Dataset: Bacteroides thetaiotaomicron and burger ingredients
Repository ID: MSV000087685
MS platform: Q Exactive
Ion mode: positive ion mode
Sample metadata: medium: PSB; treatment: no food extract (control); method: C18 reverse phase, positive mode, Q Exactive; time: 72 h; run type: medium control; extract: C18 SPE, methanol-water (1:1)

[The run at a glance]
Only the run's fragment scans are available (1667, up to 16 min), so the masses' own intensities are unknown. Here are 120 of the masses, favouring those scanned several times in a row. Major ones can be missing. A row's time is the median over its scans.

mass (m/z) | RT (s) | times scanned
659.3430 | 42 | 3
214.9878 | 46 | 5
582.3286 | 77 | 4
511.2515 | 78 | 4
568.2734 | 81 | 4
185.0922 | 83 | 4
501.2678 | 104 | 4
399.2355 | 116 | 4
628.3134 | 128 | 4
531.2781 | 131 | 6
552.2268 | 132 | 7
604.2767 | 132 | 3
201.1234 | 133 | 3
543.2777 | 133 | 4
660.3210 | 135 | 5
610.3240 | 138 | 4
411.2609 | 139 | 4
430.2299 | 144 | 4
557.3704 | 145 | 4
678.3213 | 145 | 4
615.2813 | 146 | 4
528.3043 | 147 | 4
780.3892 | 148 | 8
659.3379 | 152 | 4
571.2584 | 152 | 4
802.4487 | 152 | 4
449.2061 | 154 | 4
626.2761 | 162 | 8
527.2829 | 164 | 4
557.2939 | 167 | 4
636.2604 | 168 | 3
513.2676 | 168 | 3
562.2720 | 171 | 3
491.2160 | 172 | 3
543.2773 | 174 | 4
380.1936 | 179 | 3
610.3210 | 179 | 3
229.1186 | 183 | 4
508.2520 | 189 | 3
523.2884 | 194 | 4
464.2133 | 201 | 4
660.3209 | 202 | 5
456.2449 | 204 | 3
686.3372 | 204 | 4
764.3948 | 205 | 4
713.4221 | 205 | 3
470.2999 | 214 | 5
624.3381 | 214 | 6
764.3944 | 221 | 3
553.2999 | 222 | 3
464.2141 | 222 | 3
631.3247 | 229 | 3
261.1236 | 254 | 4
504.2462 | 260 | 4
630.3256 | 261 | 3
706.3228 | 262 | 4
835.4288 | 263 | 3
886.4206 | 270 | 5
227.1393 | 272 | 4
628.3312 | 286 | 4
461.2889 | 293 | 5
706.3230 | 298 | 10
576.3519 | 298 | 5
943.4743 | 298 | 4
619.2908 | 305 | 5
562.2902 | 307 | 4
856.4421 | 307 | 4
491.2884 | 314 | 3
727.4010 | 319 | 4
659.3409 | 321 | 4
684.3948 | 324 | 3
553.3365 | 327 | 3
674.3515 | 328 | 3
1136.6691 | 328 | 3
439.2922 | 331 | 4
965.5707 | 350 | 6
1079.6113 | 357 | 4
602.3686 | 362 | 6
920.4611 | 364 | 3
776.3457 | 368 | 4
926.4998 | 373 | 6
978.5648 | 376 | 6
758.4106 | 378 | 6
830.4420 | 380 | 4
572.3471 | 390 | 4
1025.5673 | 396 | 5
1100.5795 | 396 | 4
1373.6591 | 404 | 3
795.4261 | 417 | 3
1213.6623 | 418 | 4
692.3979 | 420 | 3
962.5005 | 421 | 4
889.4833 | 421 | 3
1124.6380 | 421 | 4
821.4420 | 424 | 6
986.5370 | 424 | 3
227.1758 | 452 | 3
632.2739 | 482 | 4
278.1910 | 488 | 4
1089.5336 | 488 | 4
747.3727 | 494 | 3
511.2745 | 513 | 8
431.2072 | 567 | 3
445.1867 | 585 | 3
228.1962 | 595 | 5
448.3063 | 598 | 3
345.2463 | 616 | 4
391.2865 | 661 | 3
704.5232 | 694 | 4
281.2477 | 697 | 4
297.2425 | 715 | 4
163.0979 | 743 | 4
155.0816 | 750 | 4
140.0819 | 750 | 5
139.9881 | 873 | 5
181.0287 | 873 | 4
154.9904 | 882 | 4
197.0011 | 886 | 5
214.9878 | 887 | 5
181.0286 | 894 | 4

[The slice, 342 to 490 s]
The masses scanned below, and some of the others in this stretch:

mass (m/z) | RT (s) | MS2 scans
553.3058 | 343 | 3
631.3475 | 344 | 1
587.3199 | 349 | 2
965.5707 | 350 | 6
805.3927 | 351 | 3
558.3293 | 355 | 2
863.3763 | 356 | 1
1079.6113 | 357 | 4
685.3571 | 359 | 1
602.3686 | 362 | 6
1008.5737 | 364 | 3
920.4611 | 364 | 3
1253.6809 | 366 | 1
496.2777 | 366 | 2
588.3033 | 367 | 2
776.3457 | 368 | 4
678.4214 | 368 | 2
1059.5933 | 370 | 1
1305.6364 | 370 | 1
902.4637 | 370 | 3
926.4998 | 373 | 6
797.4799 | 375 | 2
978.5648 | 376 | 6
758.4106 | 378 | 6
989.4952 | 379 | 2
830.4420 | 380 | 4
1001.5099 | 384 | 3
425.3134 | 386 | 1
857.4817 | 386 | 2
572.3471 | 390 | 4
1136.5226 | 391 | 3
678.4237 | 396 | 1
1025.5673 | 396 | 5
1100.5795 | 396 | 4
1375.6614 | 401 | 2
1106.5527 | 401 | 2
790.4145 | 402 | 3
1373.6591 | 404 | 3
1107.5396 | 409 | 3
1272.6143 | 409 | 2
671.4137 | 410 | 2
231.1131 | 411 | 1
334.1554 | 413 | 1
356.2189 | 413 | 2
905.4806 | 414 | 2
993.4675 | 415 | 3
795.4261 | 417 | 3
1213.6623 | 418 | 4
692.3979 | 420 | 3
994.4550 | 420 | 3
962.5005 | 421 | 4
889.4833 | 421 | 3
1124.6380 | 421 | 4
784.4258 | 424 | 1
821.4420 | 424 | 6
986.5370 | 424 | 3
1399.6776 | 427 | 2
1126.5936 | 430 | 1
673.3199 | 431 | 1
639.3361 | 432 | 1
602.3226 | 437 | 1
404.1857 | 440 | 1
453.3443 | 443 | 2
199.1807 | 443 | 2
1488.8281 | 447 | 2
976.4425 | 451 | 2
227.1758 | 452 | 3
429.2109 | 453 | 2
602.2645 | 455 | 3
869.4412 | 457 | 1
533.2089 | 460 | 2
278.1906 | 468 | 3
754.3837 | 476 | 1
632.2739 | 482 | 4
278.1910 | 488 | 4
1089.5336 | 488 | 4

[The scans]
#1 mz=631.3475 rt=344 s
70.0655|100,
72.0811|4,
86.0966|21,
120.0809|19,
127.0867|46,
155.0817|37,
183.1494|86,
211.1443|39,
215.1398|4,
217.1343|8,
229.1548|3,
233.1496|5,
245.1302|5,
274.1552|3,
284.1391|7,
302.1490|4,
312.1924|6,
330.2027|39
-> Ion formula C31H47N6O8+; adduct and structure open. (p = 0.99). Likely class: Polypeptides.
Fragment ions: 70.0655 C4H8N+; 86.0966 C5H12N+; 120.0809 C8H10N+; 127.0867 C6H11N2O+; 155.0817 C7H11N2O2+; 183.1494 C10H19N2O+; 211.1443 C11H19N2O2+; 217.1343 C13H17N2O+; 233.1496 C10H21N2O4+; 284.1391 C16H18N3O2+; 312.1924 C15H26N3O4+; 330.2027 C15H28N3O5+

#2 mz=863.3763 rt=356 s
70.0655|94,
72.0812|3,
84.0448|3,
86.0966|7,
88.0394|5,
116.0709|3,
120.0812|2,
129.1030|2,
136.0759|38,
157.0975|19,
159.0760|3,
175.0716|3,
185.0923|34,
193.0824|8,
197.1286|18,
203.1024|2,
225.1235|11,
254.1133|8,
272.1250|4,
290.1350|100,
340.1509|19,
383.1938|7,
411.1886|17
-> By mass alone: 157.0975 C7H13N2O2+, 136.0759 C8H10NO+, 88.0394 C3H6NO2+, 86.0966 C5H12N+, 70.0655 C4H8N+. Commonly read as 136.0759 (tyrosine immonium), 70.0655 (proline immonium), though other structures fit. No confident formula. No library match.

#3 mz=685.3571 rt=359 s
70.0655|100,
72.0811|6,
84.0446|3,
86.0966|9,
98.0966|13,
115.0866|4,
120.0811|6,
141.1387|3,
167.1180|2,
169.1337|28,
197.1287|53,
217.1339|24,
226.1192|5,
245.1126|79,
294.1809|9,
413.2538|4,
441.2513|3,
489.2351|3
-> Ion C34H49N6O9+, likely [M+H]+ of C34H48N6O9; structure open. (p = 0.99).
Fragment ions: 70.0655 C4H8N+; 72.0811 C4H10N+; 86.0966 C5H12N+; 98.0966 C6H12N+; 120.0811 C8H10N+; 169.1337 C9H17N2O+; 197.1287 C10H17N2O2+; 217.1339 C13H17N2O+; 226.1192 C10H16N3O3+; 245.1126 C10H17N2O5+; 294.1809 C15H24N3O3+

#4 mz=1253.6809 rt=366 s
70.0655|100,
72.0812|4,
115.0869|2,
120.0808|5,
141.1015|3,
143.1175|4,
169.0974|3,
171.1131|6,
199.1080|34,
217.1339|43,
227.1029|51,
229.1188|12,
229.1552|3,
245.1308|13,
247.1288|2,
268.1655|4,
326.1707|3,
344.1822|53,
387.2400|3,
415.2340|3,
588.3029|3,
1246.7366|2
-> By mass alone: 171.1131 C8H15N2O2+, 120.0808 C8H10N+, 70.0655 C4H8N+. Commonly read as 70.0655 (proline immonium), though other structures fit. No confident formula. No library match.

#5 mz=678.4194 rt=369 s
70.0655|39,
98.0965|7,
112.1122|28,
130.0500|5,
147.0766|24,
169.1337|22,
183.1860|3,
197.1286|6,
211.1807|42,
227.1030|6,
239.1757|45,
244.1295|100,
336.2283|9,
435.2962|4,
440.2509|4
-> Tentative composition C33H56N7O8+. (p = 0.65).
Fragment ions: 70.0655 C4H8N+; 98.0965 C6H12N+; 112.1122 C7H14N+; 130.0500 C5H8NO3+; 147.0766 C5H11N2O3+; 169.1337 C9H17N2O+; 197.1286 C10H17N2O2+; 211.1807 C12H23N2O+; 227.1030 C10H15N2O4+; 239.1757 C13H23N2O2+; 244.1295 C10H18N3O4+; 336.2283 C18H30N3O3+

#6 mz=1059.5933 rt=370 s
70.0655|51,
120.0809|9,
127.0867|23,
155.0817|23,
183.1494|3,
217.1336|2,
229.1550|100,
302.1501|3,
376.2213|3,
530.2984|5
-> Ion formula C54H79N10O12+; adduct and structure open. (p = 0.97). Likely class: Polypeptides.
Fragment ions: 70.0655 C4H8N+; 120.0809 C8H10N+; 127.0867 C6H11N2O+; 155.0817 C7H11N2O2+; 229.1550 C11H21N2O3+

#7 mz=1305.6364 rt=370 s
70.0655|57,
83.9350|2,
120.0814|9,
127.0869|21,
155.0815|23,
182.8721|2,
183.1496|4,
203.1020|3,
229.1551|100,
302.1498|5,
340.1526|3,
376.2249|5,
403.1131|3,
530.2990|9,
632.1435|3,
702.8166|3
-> By mass alone: 155.0815 C7H11N2O2+, 127.0869 C6H11N2O+, 120.0814 C8H10N+, 70.0655 C4H8N+. Commonly read as 70.0655 (proline immonium), though other structures fit. No confident formula. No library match.

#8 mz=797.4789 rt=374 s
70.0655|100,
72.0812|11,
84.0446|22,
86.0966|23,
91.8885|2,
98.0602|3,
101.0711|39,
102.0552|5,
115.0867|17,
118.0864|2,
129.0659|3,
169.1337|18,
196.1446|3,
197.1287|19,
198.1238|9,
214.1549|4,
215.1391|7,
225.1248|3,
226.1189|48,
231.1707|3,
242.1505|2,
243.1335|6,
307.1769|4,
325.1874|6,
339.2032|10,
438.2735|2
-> Ion formula C37H65N8O11+; adduct and structure open. (p = 0.91).
Fragment ions: 70.0655 C4H8N+; 72.0812 C4H10N+; 84.0446 C4H6NO+; 86.0966 C5H12N+; 101.0711 C4H9N2O+; 102.0552 C4H8NO2+; 115.0867 C5H11N2O+; 169.1337 C9H17N2O+; 197.1287 C10H17N2O2+; 198.1238 C9H16N3O2+; 214.1549 C10H20N3O2+; 215.1391 C10H19N2O3+; 226.1189 C10H16N3O3+; 243.1335 C11H19N2O4+; 325.1874 C15H25N4O4+

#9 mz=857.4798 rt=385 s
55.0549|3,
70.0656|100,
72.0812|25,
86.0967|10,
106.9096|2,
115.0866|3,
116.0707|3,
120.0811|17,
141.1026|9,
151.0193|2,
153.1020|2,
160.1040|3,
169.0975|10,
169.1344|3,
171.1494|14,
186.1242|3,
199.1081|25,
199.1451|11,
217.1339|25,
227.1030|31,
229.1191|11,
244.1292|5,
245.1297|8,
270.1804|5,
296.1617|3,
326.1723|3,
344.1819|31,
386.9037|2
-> Ion formula C42H65N8O11+; adduct and structure open. (p = 0.93). Likely class: Carboxylic acids and derivatives.
Fragment ions: 70.0656 C4H8N+; 72.0812 C4H10N+; 86.0967 C5H12N+; 120.0811 C8H10N+; 141.1026 C7H13N2O+; 169.0975 C8H13N2O2+; 171.1494 C9H19N2O+; 199.1081 C9H15N2O3+; 199.1451 C10H19N2O2+; 217.1339 C13H17N2O+; 227.1030 C10H15N2O4+; 244.1292 C10H18N3O4+; 245.1297 C14H17N2O2+; 344.1819 C15H26N3O6+

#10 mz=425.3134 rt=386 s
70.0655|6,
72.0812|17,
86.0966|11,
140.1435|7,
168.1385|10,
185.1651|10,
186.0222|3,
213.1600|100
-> Ion formula C22H41N4O4+; adduct and structure open. (p = 0.99). Likely class: Carboxylic acids and derivatives.
Fragment ions: 70.0655 C4H8N+; 72.0812 C4H10N+; 86.0966 C5H12N+; 140.1435 C9H18N+; 168.1385 C10H18NO+; 185.1651 C10H21N2O+; 213.1600 C11H21N2O2+

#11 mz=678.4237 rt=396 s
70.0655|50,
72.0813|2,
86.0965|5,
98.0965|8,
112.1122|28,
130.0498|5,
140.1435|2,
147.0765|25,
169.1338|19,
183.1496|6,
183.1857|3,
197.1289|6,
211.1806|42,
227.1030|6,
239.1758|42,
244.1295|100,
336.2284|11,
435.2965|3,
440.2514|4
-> By mass alone: 169.1338 C9H17N2O+, 147.0765 C5H11N2O3+, 112.1122 C7H14N+, 98.0965 C6H12N+, 86.0965 C5H12N+, 70.0655 C4H8N+. Commonly read as 70.0655 (proline immonium), though other structures fit. Candidate ion formulas, none certain: C38H56N5O6+ 0.11. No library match.

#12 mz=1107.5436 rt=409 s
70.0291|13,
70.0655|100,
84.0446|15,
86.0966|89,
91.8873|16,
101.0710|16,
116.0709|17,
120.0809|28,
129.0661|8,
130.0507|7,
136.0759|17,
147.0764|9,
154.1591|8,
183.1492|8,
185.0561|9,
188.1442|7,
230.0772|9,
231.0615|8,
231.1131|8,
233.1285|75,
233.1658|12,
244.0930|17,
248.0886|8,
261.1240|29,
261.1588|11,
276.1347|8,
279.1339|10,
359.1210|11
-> By mass alone: 154.1591 C10H20N+, 147.0764 C5H11N2O3+, 136.0759 C8H10NO+, 129.0661 C5H9N2O2+, 120.0809 C8H10N+, 116.0709 C5H10NO2+, 101.0710 C4H9N2O+, 86.0966 C5H12N+, 84.0446 C4H6NO+, 70.0655 C4H8N+, 70.0291 C3H4NO+. Commonly read as 136.0759 (tyrosine immonium), 120.0809 (phenylalanine immonium), 86.0966 (leucine or isoleucine immonium), though other structures fit. No confident formula. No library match.

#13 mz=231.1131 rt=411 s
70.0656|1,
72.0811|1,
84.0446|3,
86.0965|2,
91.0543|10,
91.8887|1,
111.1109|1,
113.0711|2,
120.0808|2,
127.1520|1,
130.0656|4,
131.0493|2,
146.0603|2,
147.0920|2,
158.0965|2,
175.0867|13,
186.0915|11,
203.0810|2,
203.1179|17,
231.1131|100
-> Ion formula C13H15N2O2+; adduct and structure open. (p = 0.99).
Fragment ions: 70.0656 C4H8N+; 72.0811 C4H10N+; 84.0446 C4H6NO+; 91.0543 C7H7+; 113.0711 C5H9N2O+; 120.0808 C8H10N+; 130.0656 C9H8N+; 131.0493 C9H7O+; 146.0603 C9H8NO+ loss of C4H7NO; 147.0920 C9H11N2+ loss of C4H4O2; 158.0965 C11H12N+ loss of C2H3NO2; 175.0867 C10H11N2O+ loss of C3H4O; 186.0915 C12H12NO+ loss of CH3NO; 203.0810 C11H11N2O2+ loss of C2H4; 203.1179 C12H15N2O+ loss of CO; 231.1131 precursor

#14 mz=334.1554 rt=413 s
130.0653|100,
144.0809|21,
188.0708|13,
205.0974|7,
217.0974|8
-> Level 2: C20H19N3O2 | [M+H]+ | O=C(O)C(Cc1c[nH]c2ccccc12)NCc1c[nH]c2ccccc12.
Fragment ions: 130.0653 C9H8N+ indolylmethyl (quinolinium); 144.0809 C10H10N+; 188.0708 C11H10NO2+ from *C(Cc1c[nH]c2ccccc12)C(=O)O; 205.0974 C11H13N2O2+; 217.0974 C12H13N2O2+

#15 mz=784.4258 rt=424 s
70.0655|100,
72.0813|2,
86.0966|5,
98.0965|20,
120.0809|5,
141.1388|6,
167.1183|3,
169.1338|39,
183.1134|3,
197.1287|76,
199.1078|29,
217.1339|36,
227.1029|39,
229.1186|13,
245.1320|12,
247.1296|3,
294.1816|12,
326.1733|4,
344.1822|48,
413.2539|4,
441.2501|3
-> Tentative composition C39H58N7O10+. (p = 0.81).
Fragment ions: 70.0655 C4H8N+; 86.0966 C5H12N+; 98.0965 C6H12N+; 120.0809 C8H10N+; 141.1388 C8H17N2+; 169.1338 C9H17N2O+; 197.1287 C10H17N2O2+; 199.1078 C9H15N2O3+; 217.1339 C13H17N2O+; 227.1029 C10H15N2O4+; 229.1186 C10H17N2O4+; 245.1320 C19H17+; 294.1816 C15H24N3O3+

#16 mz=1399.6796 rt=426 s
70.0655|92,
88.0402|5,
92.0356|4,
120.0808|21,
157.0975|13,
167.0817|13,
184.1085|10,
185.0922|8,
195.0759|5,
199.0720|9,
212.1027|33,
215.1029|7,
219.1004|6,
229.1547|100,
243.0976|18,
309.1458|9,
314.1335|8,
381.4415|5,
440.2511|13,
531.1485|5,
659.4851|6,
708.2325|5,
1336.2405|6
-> By mass alone: 167.0817 C8H11N2O2+, 157.0975 C7H13N2O2+, 120.0808 C8H10N+, 70.0655 C4H8N+. Commonly read as 120.0808 (phenylalanine immonium), 70.0655 (proline immonium), though other structures fit. No confident formula. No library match.

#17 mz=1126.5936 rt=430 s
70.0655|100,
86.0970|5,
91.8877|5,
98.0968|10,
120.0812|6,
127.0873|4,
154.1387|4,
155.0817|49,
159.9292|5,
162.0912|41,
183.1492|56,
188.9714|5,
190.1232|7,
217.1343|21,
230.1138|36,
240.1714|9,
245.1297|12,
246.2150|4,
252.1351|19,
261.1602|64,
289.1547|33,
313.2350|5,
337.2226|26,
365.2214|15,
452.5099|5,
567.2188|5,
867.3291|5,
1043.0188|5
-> By mass alone: 155.0817 C7H11N2O2+, 120.0812 C8H10N+, 98.0968 C6H12N+, 86.0970 C5H12N+, 70.0655 C4H8N+. Commonly read as 70.0655 (proline immonium), though other structures fit. No confident formula. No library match.

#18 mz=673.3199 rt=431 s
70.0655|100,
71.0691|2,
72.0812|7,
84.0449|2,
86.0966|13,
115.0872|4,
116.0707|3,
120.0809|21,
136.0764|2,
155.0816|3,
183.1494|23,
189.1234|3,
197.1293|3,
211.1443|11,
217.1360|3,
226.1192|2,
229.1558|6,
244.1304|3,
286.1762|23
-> Tentative composition C32H45N6O10+. (p = 0.72).
Fragment ions: 70.0655 C4H8N+; 72.0812 C4H10N+; 86.0966 C5H12N+; 120.0809 C8H10N+; 183.1494 C10H19N2O+; 211.1443 C11H19N2O2+; 229.1558 C11H21N2O3+; 286.1762 C13H24N3O4+

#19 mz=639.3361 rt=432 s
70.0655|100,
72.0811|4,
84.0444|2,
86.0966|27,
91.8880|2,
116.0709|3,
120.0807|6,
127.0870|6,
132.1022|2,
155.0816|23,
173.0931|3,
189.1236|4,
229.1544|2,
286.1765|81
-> By mass alone: 155.0816 C7H11N2O2+, 127.0870 C6H11N2O+, 120.0807 C8H10N+, 86.0966 C5H12N+, 70.0655 C4H8N+. Commonly read as 86.0966 (leucine or isoleucine immonium), 70.0655 (proline immonium), though other structures fit. No confident formula. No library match.

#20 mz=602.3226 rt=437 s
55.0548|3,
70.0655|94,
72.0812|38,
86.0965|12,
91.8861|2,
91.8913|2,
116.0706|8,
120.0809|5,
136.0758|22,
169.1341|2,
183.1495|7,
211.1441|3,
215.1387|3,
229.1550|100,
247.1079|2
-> By mass alone: 136.0758 C8H10NO+, 116.0706 C5H10NO2+, 86.0965 C5H12N+, 72.0812 C4H10N+, 70.0655 C4H8N+. Commonly read as 136.0758 (tyrosine immonium), 70.0655 (proline immonium), though other structures fit. Candidate ion formulas, none certain: C35H44N3O6+ 0.17. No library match.

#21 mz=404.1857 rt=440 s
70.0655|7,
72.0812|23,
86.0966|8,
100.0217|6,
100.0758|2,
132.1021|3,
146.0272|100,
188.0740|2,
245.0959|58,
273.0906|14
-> Candidate ion formulas, none certain: C17H30N3O6S+ 0.52. Top candidate: [M+H]+ of C17H29N3O6S. If C17H30N3O6S+: fragments: 273.0906 C11H17N2O4S+, 245.0959 C10H17N2O3S+, 146.0272 C5H8NO2S+, 100.0217 C4H6NS+, 86.0966 C5H12N+, 72.0812 C4H10N+, 70.0655 C4H8N+. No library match.

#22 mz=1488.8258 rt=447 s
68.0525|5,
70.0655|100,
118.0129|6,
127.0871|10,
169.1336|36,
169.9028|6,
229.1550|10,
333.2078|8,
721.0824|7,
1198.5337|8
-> By mass alone: 169.1336 C9H17N2O+, 127.0871 C6H11N2O+, 70.0655 C4H8N+. Commonly read as 70.0655 (proline immonium), though other structures fit. No confident formula. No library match.

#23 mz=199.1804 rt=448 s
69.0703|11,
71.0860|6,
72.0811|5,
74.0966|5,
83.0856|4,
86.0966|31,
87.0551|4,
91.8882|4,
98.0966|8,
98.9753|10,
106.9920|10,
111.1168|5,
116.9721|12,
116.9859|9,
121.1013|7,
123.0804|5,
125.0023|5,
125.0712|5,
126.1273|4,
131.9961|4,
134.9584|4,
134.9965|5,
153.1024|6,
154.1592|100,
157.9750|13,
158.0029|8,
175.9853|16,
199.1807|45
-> Tentative composition C11H23N2O+. Possibly formed in the source. (p = 0.76).
Fragment ions: 69.0703 C5H9+; 71.0860 C5H11+; 72.0811 C4H10N+; 74.0966 C4H12N+; 86.0966 C5H12N+; 87.0551 C3H7N2O+; 98.0966 C6H12N+; 111.1168 C8H15+ loss of C3H8N2O; 121.1013 C9H13+; 126.1273 C8H16N+ loss of C3H7NO; 154.1592 C10H20N+ loss of CH3NO; 199.1807 precursor

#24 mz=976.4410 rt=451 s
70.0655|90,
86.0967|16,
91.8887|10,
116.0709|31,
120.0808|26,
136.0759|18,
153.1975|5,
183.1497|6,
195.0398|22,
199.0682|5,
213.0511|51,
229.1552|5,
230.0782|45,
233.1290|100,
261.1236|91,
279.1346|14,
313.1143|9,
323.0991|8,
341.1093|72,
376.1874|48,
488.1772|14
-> Tentative composition C47H62N9O14+. (p = 0.72). Likely class: Polypeptides.
Fragment ions: 70.0655 C4H8N+; 86.0967 C5H12N+; 116.0709 C5H10NO2+; 120.0808 C8H10N+; 136.0759 C8H10NO+; 183.1497 C10H19N2O+; 195.0398 C8H7N2O4+; 213.0511 C8H9N2O5+; 229.1552 C11H21N2O3+; 233.1290 C13H17N2O2+; 261.1236 C14H17N2O3+

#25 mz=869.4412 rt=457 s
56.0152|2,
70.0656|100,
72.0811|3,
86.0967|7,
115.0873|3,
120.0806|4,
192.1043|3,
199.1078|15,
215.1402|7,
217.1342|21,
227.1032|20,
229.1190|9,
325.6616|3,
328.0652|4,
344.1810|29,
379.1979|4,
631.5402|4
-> Ion C42H61N8O12+, likely [M+H]+ of C42H60N8O12; structure open. (p = 0.74).
Fragment ions: 70.0656 C4H8N+; 86.0967 C5H12N+; 120.0806 C8H10N+; 199.1078 C9H15N2O3+; 215.1402 C10H19N2O3+; 217.1342 C13H17N2O+; 344.1810 C15H26N3O6+

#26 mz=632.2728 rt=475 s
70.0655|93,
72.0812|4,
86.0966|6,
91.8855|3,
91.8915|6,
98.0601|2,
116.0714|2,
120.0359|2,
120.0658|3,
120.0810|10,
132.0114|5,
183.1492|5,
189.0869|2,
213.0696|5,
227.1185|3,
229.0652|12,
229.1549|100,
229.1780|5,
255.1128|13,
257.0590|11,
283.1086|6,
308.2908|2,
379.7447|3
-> By mass alone: 120.0810 C8H10N+, 86.0966 C5H12N+, 70.0655 C4H8N+. Commonly read as 70.0655 (proline immonium), though other structures fit. No confident formula. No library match.

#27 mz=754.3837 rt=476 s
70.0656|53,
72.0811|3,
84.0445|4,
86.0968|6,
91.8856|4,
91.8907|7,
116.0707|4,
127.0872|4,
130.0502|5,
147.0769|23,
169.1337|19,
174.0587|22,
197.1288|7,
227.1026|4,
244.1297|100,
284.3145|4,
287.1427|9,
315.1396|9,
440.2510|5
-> By mass alone: 169.1337 C9H17N2O+, 147.0769 C5H11N2O3+, 130.0502 C5H8NO3+, 86.0968 C5H12N+, 70.0656 C4H8N+. Commonly read as 70.0656 (proline immonium), though other structures fit. No confident formula. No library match.

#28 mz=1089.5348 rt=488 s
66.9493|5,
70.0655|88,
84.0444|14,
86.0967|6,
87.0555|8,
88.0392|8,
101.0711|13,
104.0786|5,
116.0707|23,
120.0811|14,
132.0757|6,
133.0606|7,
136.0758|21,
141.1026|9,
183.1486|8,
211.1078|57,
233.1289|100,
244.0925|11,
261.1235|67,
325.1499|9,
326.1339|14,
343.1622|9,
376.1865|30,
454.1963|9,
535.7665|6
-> By mass alone: 141.1026 C7H13N2O+, 136.0758 C8H10NO+, 120.0811 C8H10N+, 116.0707 C5H10NO2+, 101.0711 C4H9N2O+, 88.0392 C3H6NO2+, 87.0555 C3H7N2O+, 86.0967 C5H12N+, 84.0444 C4H6NO+, 70.0655 C4H8N+. Commonly read as 136.0758 (tyrosine immonium), 70.0655 (proline immonium), though other structures fit. No confident formula. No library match.

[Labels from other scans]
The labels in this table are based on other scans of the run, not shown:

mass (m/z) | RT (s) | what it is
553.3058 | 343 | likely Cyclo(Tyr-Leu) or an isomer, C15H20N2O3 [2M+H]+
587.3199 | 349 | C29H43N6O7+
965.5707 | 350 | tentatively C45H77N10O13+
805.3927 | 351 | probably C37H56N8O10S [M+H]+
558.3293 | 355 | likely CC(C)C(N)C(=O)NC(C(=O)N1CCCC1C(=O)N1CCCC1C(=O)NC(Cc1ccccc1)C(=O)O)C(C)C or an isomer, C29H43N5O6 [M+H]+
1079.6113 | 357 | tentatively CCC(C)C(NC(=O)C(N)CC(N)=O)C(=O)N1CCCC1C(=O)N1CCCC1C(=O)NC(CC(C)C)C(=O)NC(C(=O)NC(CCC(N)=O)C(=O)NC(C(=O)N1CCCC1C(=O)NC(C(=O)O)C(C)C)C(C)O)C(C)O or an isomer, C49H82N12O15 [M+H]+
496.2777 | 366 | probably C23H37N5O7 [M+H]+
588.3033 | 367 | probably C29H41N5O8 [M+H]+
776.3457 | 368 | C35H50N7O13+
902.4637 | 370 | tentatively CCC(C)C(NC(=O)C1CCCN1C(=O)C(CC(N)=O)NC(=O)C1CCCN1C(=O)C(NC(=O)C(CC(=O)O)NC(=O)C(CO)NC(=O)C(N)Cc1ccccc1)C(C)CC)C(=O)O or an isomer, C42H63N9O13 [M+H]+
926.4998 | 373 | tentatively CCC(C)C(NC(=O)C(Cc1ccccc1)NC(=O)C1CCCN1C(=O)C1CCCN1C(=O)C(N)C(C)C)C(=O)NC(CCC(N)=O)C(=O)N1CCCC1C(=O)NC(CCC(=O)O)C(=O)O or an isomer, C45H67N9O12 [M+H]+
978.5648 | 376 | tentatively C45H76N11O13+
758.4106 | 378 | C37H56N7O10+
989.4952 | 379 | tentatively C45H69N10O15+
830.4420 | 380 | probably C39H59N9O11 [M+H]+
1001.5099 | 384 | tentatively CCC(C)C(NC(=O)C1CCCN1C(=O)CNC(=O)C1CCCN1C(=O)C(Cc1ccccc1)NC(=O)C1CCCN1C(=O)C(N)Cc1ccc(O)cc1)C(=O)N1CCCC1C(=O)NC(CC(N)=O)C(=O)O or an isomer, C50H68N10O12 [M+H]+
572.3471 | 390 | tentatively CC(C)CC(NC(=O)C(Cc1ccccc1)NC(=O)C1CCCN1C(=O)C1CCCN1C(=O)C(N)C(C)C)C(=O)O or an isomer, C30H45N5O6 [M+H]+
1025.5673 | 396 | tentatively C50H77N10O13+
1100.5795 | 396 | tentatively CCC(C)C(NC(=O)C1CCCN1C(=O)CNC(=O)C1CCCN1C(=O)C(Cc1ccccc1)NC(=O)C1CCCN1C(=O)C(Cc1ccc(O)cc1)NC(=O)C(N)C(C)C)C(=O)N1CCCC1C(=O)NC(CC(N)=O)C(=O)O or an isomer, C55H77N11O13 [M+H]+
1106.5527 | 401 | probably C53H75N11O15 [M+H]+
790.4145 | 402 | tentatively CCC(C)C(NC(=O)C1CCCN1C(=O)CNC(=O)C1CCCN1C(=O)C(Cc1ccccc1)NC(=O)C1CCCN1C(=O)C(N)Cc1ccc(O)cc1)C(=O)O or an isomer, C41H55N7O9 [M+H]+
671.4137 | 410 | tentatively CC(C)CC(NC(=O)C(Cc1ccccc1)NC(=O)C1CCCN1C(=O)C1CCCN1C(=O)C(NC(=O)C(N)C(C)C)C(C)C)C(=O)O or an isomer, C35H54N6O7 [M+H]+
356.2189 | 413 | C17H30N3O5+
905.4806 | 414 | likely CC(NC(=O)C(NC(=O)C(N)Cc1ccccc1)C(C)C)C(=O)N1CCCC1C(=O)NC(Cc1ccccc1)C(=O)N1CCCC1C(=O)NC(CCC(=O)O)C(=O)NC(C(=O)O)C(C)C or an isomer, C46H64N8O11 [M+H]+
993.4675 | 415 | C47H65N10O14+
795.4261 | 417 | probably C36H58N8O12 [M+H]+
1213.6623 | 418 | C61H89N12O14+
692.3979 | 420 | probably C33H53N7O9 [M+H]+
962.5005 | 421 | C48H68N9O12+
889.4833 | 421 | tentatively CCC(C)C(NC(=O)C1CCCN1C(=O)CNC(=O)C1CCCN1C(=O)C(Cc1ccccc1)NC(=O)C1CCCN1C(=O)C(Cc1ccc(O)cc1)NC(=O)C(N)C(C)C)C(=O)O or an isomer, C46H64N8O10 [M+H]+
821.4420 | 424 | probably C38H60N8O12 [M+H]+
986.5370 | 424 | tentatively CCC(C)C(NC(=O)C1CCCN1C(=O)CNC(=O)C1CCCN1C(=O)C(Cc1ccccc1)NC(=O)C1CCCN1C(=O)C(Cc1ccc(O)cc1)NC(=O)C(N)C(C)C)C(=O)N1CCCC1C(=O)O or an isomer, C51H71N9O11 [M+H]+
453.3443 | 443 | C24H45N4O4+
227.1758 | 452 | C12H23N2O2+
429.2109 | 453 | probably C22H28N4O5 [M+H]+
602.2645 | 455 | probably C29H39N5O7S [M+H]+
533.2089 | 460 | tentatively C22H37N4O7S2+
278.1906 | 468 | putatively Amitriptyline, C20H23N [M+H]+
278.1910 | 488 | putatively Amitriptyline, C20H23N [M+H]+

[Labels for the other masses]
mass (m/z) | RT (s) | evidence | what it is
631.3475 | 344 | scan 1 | C31H47N6O8+
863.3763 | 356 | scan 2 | unknown
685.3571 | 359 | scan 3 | probably C34H48N6O9 [M+H]+
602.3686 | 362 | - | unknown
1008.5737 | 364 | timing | probably [2M+NH4]+ of the molecule that gives 496.2777 (C23H37N5O7)
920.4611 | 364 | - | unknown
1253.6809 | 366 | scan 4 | unknown
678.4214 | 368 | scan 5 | tentatively C33H56N7O8+
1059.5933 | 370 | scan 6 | C54H79N10O12+
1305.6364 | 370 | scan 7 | unknown
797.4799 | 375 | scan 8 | C37H65N8O11+
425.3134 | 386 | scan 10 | C22H41N4O4+
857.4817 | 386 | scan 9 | C42H65N8O11+
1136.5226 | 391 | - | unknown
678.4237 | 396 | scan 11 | unknown
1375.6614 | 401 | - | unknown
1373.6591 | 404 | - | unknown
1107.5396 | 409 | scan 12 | unknown
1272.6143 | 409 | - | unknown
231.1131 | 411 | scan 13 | C13H15N2O2+
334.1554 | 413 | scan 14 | putatively O=C(O)C(Cc1c[nH]c2ccccc12)NCc1c[nH]c2ccccc12, C20H19N3O2 [M+H]+
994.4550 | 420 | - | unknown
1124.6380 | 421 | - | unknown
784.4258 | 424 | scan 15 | tentatively C39H58N7O10+
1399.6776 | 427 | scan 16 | unknown
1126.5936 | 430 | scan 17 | unknown
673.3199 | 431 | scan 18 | tentatively C32H45N6O10+
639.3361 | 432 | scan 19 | unknown
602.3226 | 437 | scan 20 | unknown
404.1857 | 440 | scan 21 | unknown
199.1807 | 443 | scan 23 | tentatively C11H23N2O+
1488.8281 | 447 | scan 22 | unknown
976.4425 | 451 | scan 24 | tentatively C47H62N9O14+
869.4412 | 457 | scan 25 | probably C42H60N8O12 [M+H]+
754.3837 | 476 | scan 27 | unknown
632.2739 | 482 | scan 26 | unknown
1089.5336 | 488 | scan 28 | unknown

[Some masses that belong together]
- At 366 s, 2 masses probably come from one molecule, C23H37N5O7: 496.2777 [M+H]+ and 1008.5737 [2M+NH4]+.